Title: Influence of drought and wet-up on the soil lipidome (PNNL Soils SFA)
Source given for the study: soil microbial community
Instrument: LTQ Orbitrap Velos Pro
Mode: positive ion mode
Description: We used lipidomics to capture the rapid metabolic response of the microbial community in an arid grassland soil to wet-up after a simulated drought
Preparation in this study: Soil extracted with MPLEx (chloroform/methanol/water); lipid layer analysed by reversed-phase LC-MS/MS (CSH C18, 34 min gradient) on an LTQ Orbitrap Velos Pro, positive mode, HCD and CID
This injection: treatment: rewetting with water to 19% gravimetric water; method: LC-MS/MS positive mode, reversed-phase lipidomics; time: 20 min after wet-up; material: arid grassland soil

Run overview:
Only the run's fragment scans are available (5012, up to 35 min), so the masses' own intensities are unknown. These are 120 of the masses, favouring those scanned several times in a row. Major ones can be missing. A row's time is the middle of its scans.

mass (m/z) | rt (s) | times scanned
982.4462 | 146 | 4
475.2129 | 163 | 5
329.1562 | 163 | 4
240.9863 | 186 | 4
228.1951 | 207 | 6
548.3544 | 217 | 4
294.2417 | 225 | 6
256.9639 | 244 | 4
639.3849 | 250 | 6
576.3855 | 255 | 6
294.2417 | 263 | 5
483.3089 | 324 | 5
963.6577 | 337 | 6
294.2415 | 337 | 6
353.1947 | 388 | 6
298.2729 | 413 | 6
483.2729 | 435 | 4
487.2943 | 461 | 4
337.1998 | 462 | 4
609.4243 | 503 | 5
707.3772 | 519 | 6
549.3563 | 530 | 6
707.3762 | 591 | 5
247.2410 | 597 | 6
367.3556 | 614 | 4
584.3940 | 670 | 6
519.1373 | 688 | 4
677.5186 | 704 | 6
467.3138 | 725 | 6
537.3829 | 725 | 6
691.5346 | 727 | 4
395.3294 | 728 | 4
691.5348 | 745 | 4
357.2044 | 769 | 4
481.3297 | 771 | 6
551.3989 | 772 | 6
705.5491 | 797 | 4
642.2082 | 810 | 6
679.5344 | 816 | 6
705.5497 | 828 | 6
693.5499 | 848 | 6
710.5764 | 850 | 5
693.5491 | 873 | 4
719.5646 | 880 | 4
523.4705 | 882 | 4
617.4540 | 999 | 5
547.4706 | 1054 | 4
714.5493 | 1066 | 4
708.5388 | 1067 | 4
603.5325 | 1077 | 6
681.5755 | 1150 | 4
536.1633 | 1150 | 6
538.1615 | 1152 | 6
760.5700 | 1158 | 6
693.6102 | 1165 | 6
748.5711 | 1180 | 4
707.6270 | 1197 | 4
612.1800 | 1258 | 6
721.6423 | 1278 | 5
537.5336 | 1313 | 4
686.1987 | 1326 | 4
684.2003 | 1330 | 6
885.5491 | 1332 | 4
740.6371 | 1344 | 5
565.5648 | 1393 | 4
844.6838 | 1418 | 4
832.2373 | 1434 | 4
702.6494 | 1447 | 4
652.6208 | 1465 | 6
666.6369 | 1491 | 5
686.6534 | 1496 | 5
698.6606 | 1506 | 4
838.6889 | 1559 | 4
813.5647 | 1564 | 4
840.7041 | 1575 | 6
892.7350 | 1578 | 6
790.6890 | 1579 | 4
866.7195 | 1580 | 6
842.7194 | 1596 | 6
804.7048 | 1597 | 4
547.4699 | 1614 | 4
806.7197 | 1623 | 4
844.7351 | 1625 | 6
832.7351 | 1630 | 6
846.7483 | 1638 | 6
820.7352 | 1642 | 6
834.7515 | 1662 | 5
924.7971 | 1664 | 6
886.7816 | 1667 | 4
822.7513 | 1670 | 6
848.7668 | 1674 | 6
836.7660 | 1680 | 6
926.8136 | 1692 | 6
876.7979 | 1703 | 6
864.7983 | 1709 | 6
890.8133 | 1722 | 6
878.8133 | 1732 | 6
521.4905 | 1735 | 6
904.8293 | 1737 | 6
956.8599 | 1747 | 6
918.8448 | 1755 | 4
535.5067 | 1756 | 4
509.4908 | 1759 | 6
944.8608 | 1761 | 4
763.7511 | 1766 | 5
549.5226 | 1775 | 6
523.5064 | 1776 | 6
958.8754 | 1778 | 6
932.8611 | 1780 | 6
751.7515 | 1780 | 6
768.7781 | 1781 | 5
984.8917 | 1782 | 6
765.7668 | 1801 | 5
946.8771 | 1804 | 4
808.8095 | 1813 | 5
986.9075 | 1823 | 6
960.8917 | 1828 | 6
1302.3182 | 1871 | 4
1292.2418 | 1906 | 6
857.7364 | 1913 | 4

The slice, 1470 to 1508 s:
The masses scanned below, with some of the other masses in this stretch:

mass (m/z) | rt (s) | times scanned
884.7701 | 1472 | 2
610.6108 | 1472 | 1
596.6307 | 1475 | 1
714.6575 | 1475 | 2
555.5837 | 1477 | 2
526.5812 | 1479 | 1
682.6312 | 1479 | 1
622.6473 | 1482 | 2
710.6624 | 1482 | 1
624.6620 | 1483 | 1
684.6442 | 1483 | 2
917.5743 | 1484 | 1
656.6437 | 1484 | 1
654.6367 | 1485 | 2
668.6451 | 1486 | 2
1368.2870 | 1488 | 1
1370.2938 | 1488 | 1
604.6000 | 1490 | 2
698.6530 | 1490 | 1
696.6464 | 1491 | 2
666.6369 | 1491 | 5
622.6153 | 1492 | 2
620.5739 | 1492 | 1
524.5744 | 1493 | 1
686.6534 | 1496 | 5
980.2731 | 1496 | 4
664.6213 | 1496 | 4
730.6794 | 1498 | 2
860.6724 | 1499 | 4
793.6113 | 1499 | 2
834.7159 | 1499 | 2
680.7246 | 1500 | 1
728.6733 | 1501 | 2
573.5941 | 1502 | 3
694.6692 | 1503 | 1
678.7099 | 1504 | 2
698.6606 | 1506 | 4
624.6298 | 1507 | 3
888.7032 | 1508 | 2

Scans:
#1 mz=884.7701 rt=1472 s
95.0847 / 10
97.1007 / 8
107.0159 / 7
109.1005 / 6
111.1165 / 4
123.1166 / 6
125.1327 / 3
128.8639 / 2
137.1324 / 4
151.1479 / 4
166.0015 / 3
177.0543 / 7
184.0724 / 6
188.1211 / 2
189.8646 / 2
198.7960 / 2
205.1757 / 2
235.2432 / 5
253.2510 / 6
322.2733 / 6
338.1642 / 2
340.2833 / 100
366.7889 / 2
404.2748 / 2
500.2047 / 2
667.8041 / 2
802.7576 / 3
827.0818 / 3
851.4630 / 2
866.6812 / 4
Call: By mass alone: 123.1166 C9H15+, 109.1005 C8H13+, 97.1007 C7H13+, 95.0847 C7H11+. No formula scored well. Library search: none.

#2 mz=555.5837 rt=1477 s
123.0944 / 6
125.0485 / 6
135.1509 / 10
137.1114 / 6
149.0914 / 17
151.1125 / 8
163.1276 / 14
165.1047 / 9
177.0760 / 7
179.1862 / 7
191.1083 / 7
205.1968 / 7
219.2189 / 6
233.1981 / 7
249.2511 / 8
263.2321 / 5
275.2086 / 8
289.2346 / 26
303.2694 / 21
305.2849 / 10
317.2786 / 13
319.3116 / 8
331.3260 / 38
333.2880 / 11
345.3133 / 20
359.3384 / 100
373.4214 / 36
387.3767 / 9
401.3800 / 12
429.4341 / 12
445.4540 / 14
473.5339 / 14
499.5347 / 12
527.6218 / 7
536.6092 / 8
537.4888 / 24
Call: Composition C40H75+; not identified further. A better scan would help confirm this. Some main peaks are unassigned, so the spectrum may be mixed.

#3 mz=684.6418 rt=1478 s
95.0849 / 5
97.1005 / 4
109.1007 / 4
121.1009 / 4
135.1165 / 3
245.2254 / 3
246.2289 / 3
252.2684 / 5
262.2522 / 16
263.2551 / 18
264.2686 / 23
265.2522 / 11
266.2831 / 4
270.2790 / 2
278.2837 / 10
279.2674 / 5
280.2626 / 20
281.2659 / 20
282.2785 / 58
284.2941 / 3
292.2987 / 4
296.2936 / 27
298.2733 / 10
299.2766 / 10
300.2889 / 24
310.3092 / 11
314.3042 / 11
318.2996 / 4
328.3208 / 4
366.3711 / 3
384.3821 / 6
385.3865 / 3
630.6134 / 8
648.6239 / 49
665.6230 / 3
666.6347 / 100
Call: No formula scored well. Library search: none.

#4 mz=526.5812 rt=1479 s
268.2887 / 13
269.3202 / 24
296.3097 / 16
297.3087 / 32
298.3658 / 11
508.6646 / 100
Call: Ion formula probably C35H74NO+. What was isolated is the M+2 isotope of that ion.

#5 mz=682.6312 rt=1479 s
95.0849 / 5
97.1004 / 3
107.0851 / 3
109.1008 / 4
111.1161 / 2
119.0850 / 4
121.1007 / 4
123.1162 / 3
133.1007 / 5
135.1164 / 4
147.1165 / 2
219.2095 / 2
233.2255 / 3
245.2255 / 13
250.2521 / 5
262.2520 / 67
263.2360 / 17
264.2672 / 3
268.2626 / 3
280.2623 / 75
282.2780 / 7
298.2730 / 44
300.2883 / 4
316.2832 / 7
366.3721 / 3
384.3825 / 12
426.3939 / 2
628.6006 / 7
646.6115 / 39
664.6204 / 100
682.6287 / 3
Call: Likely formula C42H83NO5 ([M+H]+, ion C42H84NO5+). Estimated probability 0.99. Class: Sphingolipids.
Peak assignments: 95.0849 C7H11+; 119.0850 C9H11+; 133.1007 C10H13+; 245.2255 C18H29+; 250.2521 C17H32N+; 262.2520 C18H32N+; 263.2360 C18H31O+; 280.2623 C18H34NO+; 282.2780 C18H36NO+; 298.2730 C18H36NO2+; 316.2832 C18H38NO3+; 384.3825 C24H50NO2+; 628.6006 C42H78NO2+ (loss of 3 H2O); 646.6115 C42H80NO3+ (loss of 2 H2O); 664.6204 C42H82NO4+ (loss of H2O); 682.6287 C42H84NO5+ (precursor)

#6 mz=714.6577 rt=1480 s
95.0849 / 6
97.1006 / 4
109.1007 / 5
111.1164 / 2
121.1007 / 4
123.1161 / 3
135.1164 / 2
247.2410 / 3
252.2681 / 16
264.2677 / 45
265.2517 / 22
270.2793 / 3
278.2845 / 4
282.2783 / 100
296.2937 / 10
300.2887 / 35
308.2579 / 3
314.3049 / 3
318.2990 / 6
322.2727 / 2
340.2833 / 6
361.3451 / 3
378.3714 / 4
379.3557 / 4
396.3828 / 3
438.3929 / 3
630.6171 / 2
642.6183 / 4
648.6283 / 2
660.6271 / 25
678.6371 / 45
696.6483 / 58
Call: Tentatively the lipid Cer 43:0;O5 (C43H87NO6, [M+H]+). Estimated probability 0.59.
Peak assignments: 95.0849 C7H11+; 109.1007 C8H13+; 121.1007 C9H13+; 252.2681 C17H34N+; 264.2677 C18H34N+; 265.2517 C18H33O+; 282.2783 C18H36NO+; 296.2937 C19H38NO+; 300.2887 C18H38NO2+; 318.2990 C18H40NO3+; 340.2833 C20H38NO3+; 378.3714 C25H48NO+; 642.6183 C43H80NO2+; 660.6271 C43H82NO3+ (loss of 3 H2O); 678.6371 C43H84NO4+ (loss of 2 H2O); 696.6483 C43H86NO5+ (loss of H2O)

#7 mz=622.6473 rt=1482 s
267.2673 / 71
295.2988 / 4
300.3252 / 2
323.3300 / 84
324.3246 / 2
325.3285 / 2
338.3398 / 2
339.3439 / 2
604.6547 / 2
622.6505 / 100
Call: Ion formula probably C41H84NO2+. Estimated probability 0.86.
Peak assignments: 267.2673 C18H35O+; 295.2988 C20H39O+; 323.3300 C22H43O+; 622.6505 C41H84NO2+ (precursor)

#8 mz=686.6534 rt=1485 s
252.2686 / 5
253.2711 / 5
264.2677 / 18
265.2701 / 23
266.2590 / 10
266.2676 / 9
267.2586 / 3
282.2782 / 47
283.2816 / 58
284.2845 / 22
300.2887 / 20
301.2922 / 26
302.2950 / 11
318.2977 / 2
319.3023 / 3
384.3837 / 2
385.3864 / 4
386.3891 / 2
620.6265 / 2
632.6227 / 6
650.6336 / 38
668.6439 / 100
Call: Ion formula probably C42H86NO5+. What was isolated is the M+2 isotope of that ion.

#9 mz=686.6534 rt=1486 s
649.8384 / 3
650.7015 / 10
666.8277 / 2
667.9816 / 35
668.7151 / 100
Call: Composition C42H86NO5+; not identified further. What was isolated is the M+2 isotope of that ion.

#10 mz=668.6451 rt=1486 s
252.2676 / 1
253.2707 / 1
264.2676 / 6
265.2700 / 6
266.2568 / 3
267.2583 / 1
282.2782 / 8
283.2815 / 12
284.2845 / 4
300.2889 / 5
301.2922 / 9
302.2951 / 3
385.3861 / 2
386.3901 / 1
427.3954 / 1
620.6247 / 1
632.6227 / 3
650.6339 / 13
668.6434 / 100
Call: Ion formula probably C42H84NO4+. What was isolated is the M+2 isotope of that ion.

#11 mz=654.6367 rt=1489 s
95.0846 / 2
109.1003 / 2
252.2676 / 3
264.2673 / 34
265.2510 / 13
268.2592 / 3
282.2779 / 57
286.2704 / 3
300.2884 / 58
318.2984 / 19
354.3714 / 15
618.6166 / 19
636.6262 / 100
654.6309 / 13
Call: Probably Cer 41:0;O3, C41H83NO4, as [M+H]+. Estimated probability 0.78.
Peak assignments: 264.2673 C18H34N+; 265.2510 C18H33O+; 282.2779 C18H36NO+; 300.2884 C18H38NO2+; 318.2984 C18H40NO3+; 354.3714 C23H48NO+; 618.6166 C41H80NO2+ (loss of 2 H2O); 636.6262 C41H82NO3+ (loss of H2O); 654.6309 C41H84NO4+ (precursor)

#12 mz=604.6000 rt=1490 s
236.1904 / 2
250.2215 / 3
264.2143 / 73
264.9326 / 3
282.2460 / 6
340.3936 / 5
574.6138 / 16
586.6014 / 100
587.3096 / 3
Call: Composition C40H78NO2+; not identified further. A better scan would help confirm this. Some main peaks are unassigned, so the spectrum may be mixed.

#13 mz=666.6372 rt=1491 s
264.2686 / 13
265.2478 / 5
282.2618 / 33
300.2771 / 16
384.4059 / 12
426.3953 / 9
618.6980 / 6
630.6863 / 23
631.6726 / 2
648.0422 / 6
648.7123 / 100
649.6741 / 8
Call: Ion formula probably C42H84NO4+. A better scan would help confirm this. Some main peaks are unassigned, so the spectrum may be mixed.

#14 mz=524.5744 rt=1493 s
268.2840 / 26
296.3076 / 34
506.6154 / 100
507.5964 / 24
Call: Reads as inorganic or metal-containing ion. Estimated probability 0.80.

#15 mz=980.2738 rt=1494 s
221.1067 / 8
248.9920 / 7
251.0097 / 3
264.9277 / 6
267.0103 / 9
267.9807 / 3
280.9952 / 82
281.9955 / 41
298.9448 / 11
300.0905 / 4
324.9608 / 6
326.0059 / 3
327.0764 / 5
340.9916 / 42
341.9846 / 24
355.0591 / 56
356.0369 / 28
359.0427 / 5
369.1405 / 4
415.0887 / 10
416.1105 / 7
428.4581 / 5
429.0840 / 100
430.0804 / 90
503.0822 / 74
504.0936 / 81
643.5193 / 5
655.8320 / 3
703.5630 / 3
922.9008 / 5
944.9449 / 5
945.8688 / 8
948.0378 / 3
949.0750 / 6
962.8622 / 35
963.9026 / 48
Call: Reads as siloxane background ion. A better scan would help confirm this. Estimated probability 0.93.

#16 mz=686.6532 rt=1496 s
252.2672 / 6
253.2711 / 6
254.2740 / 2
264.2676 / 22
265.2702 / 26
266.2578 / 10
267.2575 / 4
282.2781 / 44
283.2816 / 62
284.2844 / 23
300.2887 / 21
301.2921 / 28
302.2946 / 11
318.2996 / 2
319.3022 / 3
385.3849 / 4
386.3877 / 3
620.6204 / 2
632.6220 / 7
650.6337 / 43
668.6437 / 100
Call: Ion formula probably C42H86NO5+. What was isolated is the M+2 isotope of that ion.

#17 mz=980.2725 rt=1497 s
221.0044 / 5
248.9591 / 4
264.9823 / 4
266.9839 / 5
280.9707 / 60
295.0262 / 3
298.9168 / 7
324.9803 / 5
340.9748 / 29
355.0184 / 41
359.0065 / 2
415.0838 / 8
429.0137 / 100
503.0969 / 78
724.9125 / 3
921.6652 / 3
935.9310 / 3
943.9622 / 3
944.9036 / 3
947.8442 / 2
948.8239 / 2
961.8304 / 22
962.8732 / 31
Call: Reads as siloxane background ion. A better scan would help confirm this. Estimated probability 0.93.

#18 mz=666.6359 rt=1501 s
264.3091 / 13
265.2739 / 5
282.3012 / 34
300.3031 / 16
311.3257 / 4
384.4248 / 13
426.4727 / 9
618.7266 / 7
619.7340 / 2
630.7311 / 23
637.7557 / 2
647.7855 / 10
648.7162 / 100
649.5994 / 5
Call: Ion formula probably C42H84NO4+. Some main peaks are unassigned, so the spectrum may be mixed.

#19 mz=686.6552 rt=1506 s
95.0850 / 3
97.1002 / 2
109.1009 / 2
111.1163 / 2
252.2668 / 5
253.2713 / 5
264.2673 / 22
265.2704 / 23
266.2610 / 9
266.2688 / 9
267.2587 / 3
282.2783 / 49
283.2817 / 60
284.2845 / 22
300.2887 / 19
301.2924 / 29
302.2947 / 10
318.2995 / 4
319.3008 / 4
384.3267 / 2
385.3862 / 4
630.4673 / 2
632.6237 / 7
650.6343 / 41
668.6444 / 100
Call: Losses from the precursor: H2O to 668.6444, 2 H2O to 650.6343. No formula scored well. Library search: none.

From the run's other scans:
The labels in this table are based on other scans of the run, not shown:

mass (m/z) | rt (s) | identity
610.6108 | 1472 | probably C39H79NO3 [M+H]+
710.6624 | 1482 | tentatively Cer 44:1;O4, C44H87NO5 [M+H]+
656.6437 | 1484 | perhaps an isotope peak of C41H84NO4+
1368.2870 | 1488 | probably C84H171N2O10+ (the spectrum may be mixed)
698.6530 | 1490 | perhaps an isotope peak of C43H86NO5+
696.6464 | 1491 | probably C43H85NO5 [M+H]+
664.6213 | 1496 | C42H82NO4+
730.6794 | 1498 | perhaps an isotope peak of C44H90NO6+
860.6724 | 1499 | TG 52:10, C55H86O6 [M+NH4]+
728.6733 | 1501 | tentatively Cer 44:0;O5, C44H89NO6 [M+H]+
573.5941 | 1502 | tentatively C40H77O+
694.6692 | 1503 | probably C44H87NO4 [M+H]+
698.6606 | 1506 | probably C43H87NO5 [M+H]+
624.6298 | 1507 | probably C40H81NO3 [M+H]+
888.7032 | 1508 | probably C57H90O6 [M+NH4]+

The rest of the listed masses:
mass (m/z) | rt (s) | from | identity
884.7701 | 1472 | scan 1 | unlabelled
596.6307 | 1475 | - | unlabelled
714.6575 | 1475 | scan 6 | tentatively Cer 43:0;O5, C43H87NO6 [M+H]+
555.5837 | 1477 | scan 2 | probably C40H75+ (the spectrum may be mixed)
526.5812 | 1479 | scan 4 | perhaps an isotope peak of C35H74NO+
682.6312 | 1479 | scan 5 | probably C42H83NO5 [M+H]+
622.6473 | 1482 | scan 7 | tentatively C41H84NO2+
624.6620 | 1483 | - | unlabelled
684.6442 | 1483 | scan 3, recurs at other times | unlabelled (perhaps background, or a peak's tail)
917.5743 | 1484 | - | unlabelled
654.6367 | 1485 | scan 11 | likely Cer 41:0;O3, C41H83NO4 [M+H]+
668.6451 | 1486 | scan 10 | perhaps an isotope peak of C42H84NO4+
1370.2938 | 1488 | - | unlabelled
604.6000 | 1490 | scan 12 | probably C40H78NO2+ (the spectrum may be mixed)
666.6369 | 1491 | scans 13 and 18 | tentatively C42H84NO4+ (the spectrum may be mixed)
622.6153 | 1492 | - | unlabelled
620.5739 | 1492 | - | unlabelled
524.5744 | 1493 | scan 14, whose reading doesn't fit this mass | unlabelled
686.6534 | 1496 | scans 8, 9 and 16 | perhaps an isotope peak of C42H86NO5+
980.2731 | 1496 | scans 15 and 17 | probably a siloxane background ion
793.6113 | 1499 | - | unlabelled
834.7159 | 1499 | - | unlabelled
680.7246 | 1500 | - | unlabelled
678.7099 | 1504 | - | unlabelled